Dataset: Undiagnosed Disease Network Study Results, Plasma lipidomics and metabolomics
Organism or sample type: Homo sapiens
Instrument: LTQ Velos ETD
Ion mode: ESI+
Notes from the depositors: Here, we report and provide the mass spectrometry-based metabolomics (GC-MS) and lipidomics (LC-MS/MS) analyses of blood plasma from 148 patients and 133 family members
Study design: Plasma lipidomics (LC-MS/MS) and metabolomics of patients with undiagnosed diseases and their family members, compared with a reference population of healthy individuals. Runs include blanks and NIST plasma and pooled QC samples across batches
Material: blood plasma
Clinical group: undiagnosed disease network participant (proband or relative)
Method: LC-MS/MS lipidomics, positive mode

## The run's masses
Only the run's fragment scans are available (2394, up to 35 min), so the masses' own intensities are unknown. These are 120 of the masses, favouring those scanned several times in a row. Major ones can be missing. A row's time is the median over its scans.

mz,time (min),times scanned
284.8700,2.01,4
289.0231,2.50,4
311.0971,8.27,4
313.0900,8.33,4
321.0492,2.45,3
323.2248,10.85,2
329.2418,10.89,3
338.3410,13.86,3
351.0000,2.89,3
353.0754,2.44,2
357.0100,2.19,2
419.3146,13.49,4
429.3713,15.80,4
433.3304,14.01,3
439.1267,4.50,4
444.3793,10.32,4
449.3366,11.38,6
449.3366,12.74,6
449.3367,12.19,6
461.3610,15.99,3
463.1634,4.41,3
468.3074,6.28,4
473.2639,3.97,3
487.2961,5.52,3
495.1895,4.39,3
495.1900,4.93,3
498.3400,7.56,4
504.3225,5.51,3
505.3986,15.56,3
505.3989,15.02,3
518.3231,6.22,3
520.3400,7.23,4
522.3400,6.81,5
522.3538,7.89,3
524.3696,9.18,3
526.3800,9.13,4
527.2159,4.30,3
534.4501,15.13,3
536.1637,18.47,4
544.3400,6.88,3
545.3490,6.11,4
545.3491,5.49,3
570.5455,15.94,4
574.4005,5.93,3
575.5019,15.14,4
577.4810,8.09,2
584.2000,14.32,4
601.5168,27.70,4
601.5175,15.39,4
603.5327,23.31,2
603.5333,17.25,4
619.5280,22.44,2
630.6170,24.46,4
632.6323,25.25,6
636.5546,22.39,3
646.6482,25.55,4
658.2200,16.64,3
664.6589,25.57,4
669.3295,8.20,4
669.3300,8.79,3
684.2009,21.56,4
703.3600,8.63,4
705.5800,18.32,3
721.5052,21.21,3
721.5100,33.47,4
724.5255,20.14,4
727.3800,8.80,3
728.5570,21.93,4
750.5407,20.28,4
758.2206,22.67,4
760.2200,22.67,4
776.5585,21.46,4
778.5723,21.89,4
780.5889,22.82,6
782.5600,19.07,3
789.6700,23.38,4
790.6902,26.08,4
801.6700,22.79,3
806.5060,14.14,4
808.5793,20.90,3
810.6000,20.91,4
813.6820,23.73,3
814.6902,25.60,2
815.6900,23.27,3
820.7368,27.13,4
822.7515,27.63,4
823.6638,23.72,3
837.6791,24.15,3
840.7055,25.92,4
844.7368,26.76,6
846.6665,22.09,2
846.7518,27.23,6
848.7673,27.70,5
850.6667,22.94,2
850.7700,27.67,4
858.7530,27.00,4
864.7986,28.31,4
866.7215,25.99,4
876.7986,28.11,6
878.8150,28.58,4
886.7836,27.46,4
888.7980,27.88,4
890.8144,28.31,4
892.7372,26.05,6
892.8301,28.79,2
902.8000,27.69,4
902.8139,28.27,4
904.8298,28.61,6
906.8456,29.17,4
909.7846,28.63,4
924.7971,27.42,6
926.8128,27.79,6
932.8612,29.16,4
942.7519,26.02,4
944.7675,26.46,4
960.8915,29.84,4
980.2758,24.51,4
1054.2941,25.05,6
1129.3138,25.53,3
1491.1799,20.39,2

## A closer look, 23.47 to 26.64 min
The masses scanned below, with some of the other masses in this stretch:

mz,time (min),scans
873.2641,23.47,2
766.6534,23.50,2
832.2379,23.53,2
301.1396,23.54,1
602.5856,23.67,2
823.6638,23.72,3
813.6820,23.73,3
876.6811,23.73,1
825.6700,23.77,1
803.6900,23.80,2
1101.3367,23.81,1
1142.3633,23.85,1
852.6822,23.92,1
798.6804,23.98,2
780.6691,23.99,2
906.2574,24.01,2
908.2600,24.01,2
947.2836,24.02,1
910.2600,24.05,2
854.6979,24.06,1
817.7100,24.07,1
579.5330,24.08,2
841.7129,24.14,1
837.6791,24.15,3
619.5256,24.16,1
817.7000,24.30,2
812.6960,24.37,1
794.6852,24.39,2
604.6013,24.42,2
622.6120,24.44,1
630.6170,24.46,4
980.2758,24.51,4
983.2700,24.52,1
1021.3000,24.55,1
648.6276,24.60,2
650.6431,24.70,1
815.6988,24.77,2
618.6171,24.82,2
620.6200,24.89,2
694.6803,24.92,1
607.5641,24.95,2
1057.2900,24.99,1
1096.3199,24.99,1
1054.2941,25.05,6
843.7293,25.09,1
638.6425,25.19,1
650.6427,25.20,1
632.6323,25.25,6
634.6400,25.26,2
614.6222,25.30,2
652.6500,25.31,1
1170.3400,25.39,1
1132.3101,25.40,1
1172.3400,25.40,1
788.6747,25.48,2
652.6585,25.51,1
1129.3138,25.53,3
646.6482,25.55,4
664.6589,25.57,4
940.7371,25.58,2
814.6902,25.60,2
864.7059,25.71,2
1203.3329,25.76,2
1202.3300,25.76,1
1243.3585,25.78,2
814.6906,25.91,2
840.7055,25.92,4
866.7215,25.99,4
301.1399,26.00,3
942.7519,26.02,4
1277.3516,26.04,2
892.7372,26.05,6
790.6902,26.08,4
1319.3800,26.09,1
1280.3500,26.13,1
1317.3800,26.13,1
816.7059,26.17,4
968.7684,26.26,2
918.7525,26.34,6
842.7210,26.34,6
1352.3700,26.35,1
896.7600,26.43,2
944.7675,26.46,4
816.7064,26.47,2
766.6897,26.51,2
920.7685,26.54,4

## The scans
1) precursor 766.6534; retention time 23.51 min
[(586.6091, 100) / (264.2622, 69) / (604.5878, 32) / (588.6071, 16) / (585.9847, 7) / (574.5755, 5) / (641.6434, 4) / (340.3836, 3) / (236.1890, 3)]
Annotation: Ion formula probably C46H88NO7+.

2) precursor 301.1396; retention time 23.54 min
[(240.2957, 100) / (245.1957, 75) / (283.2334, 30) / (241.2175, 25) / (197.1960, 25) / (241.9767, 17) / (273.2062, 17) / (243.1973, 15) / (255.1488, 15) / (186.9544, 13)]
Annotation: Ion formula C16H22NaO4+; adduct and structure open. Another ion of the same compound would help confirm this.

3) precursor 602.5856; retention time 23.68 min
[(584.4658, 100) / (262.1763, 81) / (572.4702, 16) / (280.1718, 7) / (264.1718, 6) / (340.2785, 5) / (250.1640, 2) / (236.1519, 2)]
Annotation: Ion formula C40H76NO2+; adduct and structure open. A better scan would help confirm this. Much of the strong signal is not assigned to this ion.

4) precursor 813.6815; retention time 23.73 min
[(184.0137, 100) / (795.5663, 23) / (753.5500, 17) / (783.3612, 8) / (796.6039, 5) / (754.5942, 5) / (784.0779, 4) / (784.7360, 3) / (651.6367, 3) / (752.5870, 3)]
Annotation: Likely the lipid SM 42:2;O2 (C47H93N2O6P, [M+H]+).

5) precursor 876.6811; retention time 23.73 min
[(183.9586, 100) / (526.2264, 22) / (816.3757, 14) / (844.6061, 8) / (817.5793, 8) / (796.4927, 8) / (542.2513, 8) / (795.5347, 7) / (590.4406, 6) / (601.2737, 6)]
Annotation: Ion formula probably C52H95NO7P+. A better scan would help confirm this. Much of the strong signal is not assigned to this ion.

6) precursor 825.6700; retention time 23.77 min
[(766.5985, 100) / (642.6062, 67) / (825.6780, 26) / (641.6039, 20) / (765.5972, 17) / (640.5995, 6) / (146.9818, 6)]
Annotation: Tentatively the lipid SM 41:1;O2 (C46H93N2O6P, [M+Na]+). The selected precursor is its M+2 isotope peak.

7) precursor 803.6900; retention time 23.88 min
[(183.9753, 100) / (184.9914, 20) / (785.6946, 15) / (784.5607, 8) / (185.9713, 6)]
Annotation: Ion formula probably C46H94N2O6P+. The selected precursor is its M+2 isotope peak.

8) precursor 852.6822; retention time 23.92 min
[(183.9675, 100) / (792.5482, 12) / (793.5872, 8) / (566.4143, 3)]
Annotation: Ion formula C50H95NO7P+; adduct and structure open. A better scan would help confirm this. Much of the strong signal is not assigned to this ion.

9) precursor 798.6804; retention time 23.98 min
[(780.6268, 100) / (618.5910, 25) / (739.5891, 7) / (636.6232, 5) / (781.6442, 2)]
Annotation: Ion formula C47H92NO8+; adduct and structure open. A better scan would help confirm this.

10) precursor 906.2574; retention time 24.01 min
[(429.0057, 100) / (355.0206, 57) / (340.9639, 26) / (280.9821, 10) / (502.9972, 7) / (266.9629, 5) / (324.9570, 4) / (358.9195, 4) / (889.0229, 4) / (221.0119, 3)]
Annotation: Likely siloxane background ion. A better scan would help confirm this.

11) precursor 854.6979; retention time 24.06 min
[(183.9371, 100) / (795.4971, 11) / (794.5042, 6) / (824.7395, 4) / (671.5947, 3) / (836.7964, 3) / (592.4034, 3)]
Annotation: Ion formula probably C50H97NO7P+. A better scan would help confirm this. Much of the strong signal is not assigned to this ion.

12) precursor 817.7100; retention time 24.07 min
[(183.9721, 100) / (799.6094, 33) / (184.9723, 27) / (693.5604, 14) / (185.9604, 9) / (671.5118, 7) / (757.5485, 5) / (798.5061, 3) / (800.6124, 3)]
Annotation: Ion formula probably C47H98N2O6P+. A better scan would help confirm this. Much of the strong signal is not assigned to this ion.

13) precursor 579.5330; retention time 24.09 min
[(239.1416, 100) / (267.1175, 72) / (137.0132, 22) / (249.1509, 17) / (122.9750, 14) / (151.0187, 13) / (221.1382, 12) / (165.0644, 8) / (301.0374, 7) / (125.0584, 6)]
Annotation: Ion formula C37H71O4+; adduct and structure open. A better scan would help confirm this.

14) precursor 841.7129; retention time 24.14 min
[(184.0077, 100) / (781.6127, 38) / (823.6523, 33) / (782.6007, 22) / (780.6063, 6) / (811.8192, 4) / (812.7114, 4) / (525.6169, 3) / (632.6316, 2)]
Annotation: Likely the lipid SM 44:2;O2 (C49H97N2O6P, [M+H]+). A better scan would help confirm this.

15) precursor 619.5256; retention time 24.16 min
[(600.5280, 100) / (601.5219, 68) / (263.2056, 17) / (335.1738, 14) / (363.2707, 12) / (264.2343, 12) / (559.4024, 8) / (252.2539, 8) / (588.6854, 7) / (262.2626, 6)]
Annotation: Ion formula probably C37H72NaO5+. Another ion of the same compound would help confirm this.

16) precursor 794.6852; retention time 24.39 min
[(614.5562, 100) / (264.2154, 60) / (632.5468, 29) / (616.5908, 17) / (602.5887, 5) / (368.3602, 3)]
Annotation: Ion formula C48H92NO7+; adduct and structure open. A better scan would help confirm this.

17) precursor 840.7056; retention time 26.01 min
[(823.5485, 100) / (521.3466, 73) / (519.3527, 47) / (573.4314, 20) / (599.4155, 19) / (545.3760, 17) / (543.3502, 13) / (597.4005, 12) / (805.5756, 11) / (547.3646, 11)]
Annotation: Ion formula probably C53H94NO6+. A better scan would help confirm this. Much of the strong signal is not assigned to this ion.

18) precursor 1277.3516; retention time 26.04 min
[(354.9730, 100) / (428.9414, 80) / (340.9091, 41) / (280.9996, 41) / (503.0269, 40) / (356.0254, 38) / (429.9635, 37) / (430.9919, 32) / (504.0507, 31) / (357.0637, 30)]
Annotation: Likely siloxane background ion. A better scan would help confirm this.

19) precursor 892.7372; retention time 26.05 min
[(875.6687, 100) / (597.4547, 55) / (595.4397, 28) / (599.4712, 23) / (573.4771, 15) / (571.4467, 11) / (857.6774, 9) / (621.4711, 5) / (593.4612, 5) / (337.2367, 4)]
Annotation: Ion formula C57H98NO6+; adduct and structure open. A better scan would help confirm this.

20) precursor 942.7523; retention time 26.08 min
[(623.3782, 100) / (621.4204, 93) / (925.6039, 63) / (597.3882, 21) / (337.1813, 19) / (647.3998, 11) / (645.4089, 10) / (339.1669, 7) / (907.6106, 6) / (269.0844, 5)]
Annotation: Ion formula probably C61H100NO6+. Much of the strong signal is not assigned to this ion.

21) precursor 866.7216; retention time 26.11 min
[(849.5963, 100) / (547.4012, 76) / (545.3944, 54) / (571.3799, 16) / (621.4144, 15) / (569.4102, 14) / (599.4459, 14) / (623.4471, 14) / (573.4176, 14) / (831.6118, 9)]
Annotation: Ion formula probably C55H96NO6+. Much of the strong signal is not assigned to this ion.

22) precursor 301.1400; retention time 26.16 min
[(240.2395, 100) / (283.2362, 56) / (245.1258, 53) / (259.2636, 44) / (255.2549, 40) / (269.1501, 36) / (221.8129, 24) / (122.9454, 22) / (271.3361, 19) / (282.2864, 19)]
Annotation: Ion formula probably C16H22NaO4+. A better scan would help confirm this.

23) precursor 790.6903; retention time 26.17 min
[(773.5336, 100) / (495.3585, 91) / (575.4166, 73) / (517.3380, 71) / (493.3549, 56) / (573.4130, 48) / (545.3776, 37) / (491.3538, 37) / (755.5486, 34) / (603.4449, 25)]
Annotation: Ion formula probably C49H92NO6+. A better scan would help confirm this. Much of the strong signal is not assigned to this ion.

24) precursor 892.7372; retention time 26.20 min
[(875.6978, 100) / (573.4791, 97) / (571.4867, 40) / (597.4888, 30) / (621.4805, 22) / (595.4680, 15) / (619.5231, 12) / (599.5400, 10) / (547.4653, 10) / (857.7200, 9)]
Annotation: Ion formula C57H98NO6+; adduct and structure open.

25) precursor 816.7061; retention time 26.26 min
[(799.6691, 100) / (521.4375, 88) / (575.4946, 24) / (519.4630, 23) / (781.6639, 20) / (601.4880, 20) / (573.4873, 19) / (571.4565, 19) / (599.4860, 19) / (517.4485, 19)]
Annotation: Ion formula probably C51H94NO6+.

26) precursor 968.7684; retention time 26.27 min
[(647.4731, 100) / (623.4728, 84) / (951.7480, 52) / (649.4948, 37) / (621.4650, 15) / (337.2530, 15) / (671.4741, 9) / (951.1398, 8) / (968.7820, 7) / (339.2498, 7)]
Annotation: Ion formula probably C63H102NO6+.

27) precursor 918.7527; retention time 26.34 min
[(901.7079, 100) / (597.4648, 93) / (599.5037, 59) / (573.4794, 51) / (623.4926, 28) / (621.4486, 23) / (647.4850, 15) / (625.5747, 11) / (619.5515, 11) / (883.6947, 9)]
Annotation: Ion formula C59H100NO6+; adduct and structure open.

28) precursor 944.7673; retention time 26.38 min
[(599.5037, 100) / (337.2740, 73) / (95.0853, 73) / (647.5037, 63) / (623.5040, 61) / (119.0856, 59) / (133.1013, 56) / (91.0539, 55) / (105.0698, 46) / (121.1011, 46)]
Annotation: Lipid: TG 58:10 (C61H98O6, [M+NH4]+). Sum composition; the individual chains are not resolved.
Peaks: 91.0539 C7H7+; 95.0853 C7H11+; 105.0698 C8H9+; 119.0856 C9H11+; 121.1011 C9H13+; 133.1013 C10H13+; 337.2740 C21H37O3+; 599.5037 C39H67O4+; 623.5040 C41H67O4+; 647.5037 C43H67O4+

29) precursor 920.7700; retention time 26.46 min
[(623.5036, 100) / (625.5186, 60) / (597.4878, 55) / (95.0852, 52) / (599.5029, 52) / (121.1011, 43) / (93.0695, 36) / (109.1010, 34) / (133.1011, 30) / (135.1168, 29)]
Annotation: Level 3: TG 56:8 | C59H98O6 | [M+NH4]+.
Peaks: 93.0695 C7H9+; 95.0852 C7H11+; 109.1010 C8H13+; 121.1011 C9H13+; 133.1011 C10H13+; 135.1168 C10H15+; 597.4878 C39H65O4+; 599.5029 C39H67O4+; 623.5036 C41H67O4+; 625.5186 C41H69O4+

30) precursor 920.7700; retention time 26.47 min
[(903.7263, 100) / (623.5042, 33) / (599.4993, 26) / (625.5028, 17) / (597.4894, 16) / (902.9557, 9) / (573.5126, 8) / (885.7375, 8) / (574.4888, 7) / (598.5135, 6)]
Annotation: Ion formula C59H102NO6+; adduct and structure open.

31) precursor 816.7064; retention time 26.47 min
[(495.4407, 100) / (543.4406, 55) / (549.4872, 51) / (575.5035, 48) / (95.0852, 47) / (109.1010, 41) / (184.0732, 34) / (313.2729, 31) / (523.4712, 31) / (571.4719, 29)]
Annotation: [M+NH4]+ of TG 48:4, C51H90O6 (rule-based lipid annotation).
Peaks: 95.0852 C7H11+; 109.1010 C8H13+; 313.2729 C19H37O3+; 495.4407 C31H59O4+; 523.4712 C33H63O4+; 543.4406 C35H59O4+; 549.4872 C35H65O4+; 571.4719 C37H63O4+; 575.5035 C37H67O4+

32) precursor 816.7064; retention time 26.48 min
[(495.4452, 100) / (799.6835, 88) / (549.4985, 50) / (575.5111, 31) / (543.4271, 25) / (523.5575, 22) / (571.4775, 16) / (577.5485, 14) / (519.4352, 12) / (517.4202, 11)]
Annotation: Ion formula C51H94NO6+; adduct and structure open.
Peaks: 495.4452 C34H57NO+•; 543.4271 C34H57NO4+•; 799.6835 C51H91O6+ (NH3 lost)

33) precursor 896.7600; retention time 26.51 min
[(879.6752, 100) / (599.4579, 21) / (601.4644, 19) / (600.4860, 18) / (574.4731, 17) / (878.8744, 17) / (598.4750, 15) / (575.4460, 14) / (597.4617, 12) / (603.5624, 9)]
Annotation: Ion formula probably C57H100NO6+. The selected precursor is its M+2 isotope peak.

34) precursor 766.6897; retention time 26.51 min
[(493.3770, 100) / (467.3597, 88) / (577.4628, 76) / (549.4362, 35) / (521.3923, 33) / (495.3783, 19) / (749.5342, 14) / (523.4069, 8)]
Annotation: Ion formula probably C47H92NO6+. A better scan would help confirm this. Much of the strong signal is not assigned to this ion.

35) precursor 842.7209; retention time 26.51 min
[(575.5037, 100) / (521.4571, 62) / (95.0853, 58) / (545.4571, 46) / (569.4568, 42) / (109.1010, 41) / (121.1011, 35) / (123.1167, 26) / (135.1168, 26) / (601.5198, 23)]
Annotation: Level 3: TG 50:5 | C53H92O6 | [M+NH4]+.
Peaks: 95.0853 C7H11+; 109.1010 C8H13+; 121.1011 C9H13+; 123.1167 C9H15+; 135.1168 C10H15+; 521.4571 C33H61O4+; 545.4571 C35H61O4+; 569.4568 C37H61O4+; 575.5037 C37H67O4+; 601.5198 C39H69O4+

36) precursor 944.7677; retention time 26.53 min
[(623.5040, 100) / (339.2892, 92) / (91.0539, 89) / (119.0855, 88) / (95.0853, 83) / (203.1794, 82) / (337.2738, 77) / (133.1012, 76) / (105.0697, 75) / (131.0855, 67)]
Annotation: triacylglycerol; TG 58:10; C61H98O6; [M+NH4]+.
Peaks: 91.0539 C7H7+; 95.0853 C7H11+; 105.0697 C8H9+; 119.0855 C9H11+; 131.0855 C10H11+; 133.1012 C10H13+; 203.1794 C15H23+; 337.2738 C21H37O3+; 339.2892 C21H39O3+; 623.5040 C41H67O4+

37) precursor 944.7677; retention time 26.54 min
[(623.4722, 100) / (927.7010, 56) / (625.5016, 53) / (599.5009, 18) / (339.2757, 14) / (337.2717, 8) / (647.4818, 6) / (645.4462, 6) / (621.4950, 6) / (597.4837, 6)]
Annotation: Ion formula C61H102NO6+; adduct and structure open. A better scan would help confirm this.

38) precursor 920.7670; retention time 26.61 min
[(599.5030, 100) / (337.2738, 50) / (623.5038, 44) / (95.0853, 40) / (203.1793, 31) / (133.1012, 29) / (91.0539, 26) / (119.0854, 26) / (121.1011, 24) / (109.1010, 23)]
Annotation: Level 3: TG 56:8 | C59H98O6 | [M+NH4]+.
Peaks: 91.0539 C7H7+; 95.0853 C7H11+; 109.1010 C8H13+; 119.0854 C9H11+; 121.1011 C9H13+; 133.1012 C10H13+; 203.1793 C15H23+; 337.2738 C21H37O3+; 599.5030 C39H67O4+; 623.5038 C41H67O4+

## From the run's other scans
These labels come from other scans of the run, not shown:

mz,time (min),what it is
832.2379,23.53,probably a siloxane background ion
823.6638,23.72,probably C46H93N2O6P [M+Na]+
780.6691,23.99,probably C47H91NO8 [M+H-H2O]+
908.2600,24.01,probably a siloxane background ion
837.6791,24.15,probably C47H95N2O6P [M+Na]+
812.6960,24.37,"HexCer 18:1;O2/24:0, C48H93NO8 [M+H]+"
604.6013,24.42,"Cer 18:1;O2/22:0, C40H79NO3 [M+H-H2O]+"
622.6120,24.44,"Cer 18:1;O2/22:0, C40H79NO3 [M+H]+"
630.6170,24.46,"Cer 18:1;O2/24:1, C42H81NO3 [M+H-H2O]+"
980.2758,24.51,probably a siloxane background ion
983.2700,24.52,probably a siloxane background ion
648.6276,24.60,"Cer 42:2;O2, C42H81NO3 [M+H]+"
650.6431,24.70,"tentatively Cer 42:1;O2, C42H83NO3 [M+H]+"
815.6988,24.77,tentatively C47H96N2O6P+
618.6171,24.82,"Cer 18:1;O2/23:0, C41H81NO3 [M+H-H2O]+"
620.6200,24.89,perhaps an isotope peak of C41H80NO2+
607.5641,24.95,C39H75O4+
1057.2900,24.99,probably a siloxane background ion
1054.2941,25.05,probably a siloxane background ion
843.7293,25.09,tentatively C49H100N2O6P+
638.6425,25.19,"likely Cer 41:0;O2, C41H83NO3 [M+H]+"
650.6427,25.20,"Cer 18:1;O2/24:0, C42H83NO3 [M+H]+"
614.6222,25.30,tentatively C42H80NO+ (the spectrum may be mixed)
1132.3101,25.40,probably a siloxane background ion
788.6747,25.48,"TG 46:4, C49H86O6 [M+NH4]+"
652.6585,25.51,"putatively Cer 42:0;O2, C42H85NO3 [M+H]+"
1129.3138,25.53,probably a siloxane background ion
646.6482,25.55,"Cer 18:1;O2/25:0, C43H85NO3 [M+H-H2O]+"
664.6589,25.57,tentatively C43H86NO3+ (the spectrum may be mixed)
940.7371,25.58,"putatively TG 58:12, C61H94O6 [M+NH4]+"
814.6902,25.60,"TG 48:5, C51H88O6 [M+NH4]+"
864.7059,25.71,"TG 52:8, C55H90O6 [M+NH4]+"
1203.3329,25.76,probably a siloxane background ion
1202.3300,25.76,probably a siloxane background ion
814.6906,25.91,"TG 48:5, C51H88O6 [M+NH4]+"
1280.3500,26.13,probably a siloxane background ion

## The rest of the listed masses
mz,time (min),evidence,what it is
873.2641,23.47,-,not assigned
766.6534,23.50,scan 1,tentatively C46H88NO7+
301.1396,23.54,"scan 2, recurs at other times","probably C16H22NaO4+ (perhaps background, or a peak's tail)"
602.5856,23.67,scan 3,probably C40H76NO2+ (the spectrum may be mixed)
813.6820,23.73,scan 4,"likely SM 42:2;O2, C47H93N2O6P [M+H]+"
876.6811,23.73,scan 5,tentatively C52H95NO7P+ (the spectrum may be mixed)
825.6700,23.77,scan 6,perhaps an isotope peak of C46H93N2NaO6P+
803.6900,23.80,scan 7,perhaps an isotope peak of C46H94N2O6P+
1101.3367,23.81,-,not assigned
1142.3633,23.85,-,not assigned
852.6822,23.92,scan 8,probably C50H95NO7P+ (the spectrum may be mixed)
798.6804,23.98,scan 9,probably C47H92NO8+
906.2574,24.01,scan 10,probably a siloxane background ion
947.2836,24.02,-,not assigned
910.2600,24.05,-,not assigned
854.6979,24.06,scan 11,tentatively C50H97NO7P+ (the spectrum may be mixed)
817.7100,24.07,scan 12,tentatively C47H98N2O6P+ (the spectrum may be mixed)
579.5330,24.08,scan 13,probably C37H71O4+
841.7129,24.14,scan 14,"likely SM 44:2;O2, C49H97N2O6P [M+H]+"
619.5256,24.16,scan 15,tentatively C37H72NaO5+
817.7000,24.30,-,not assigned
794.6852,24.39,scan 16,probably C48H92NO7+
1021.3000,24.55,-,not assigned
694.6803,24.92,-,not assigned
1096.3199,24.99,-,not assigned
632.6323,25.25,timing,probably [M+H-H2O]+ of the molecule that gives 650.6427 (Cer 18:1;O2/24:0)
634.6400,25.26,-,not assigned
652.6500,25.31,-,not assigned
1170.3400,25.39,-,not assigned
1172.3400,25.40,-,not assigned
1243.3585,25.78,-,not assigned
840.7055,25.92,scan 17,tentatively C53H94NO6+ (the spectrum may be mixed)
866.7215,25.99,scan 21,tentatively C55H96NO6+ (the spectrum may be mixed)
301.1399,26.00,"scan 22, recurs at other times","tentatively C16H22NaO4+ (perhaps background, or a peak's tail)"
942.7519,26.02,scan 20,tentatively C61H100NO6+ (the spectrum may be mixed)
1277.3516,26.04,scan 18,probably a siloxane background ion
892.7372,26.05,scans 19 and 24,probably C57H98NO6+
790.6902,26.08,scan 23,tentatively C49H92NO6+ (the spectrum may be mixed)
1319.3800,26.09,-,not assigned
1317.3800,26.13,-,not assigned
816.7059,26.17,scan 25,tentatively C51H94NO6+
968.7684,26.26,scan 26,tentatively C63H102NO6+
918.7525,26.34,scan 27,probably C59H100NO6+
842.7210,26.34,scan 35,"TG 50:5, C53H92O6 [M+NH4]+"
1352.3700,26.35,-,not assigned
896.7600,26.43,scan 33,perhaps an isotope peak of C57H100NO6+
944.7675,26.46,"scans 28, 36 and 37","TG 58:10, C61H98O6 [M+NH4]+"
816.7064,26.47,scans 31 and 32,"TG 48:4, C51H90O6 [M+NH4]+"
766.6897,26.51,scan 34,tentatively C47H92NO6+ (the spectrum may be mixed)
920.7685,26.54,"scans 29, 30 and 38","TG 56:8, C59H98O6 [M+NH4]+"

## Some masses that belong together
- At 25.20 min, 2 masses probably come from one molecule, Cer 18:1;O2/24:0 (C42H83NO3): 650.6427 [M+H]+ and 632.6323 [M+H-H2O]+.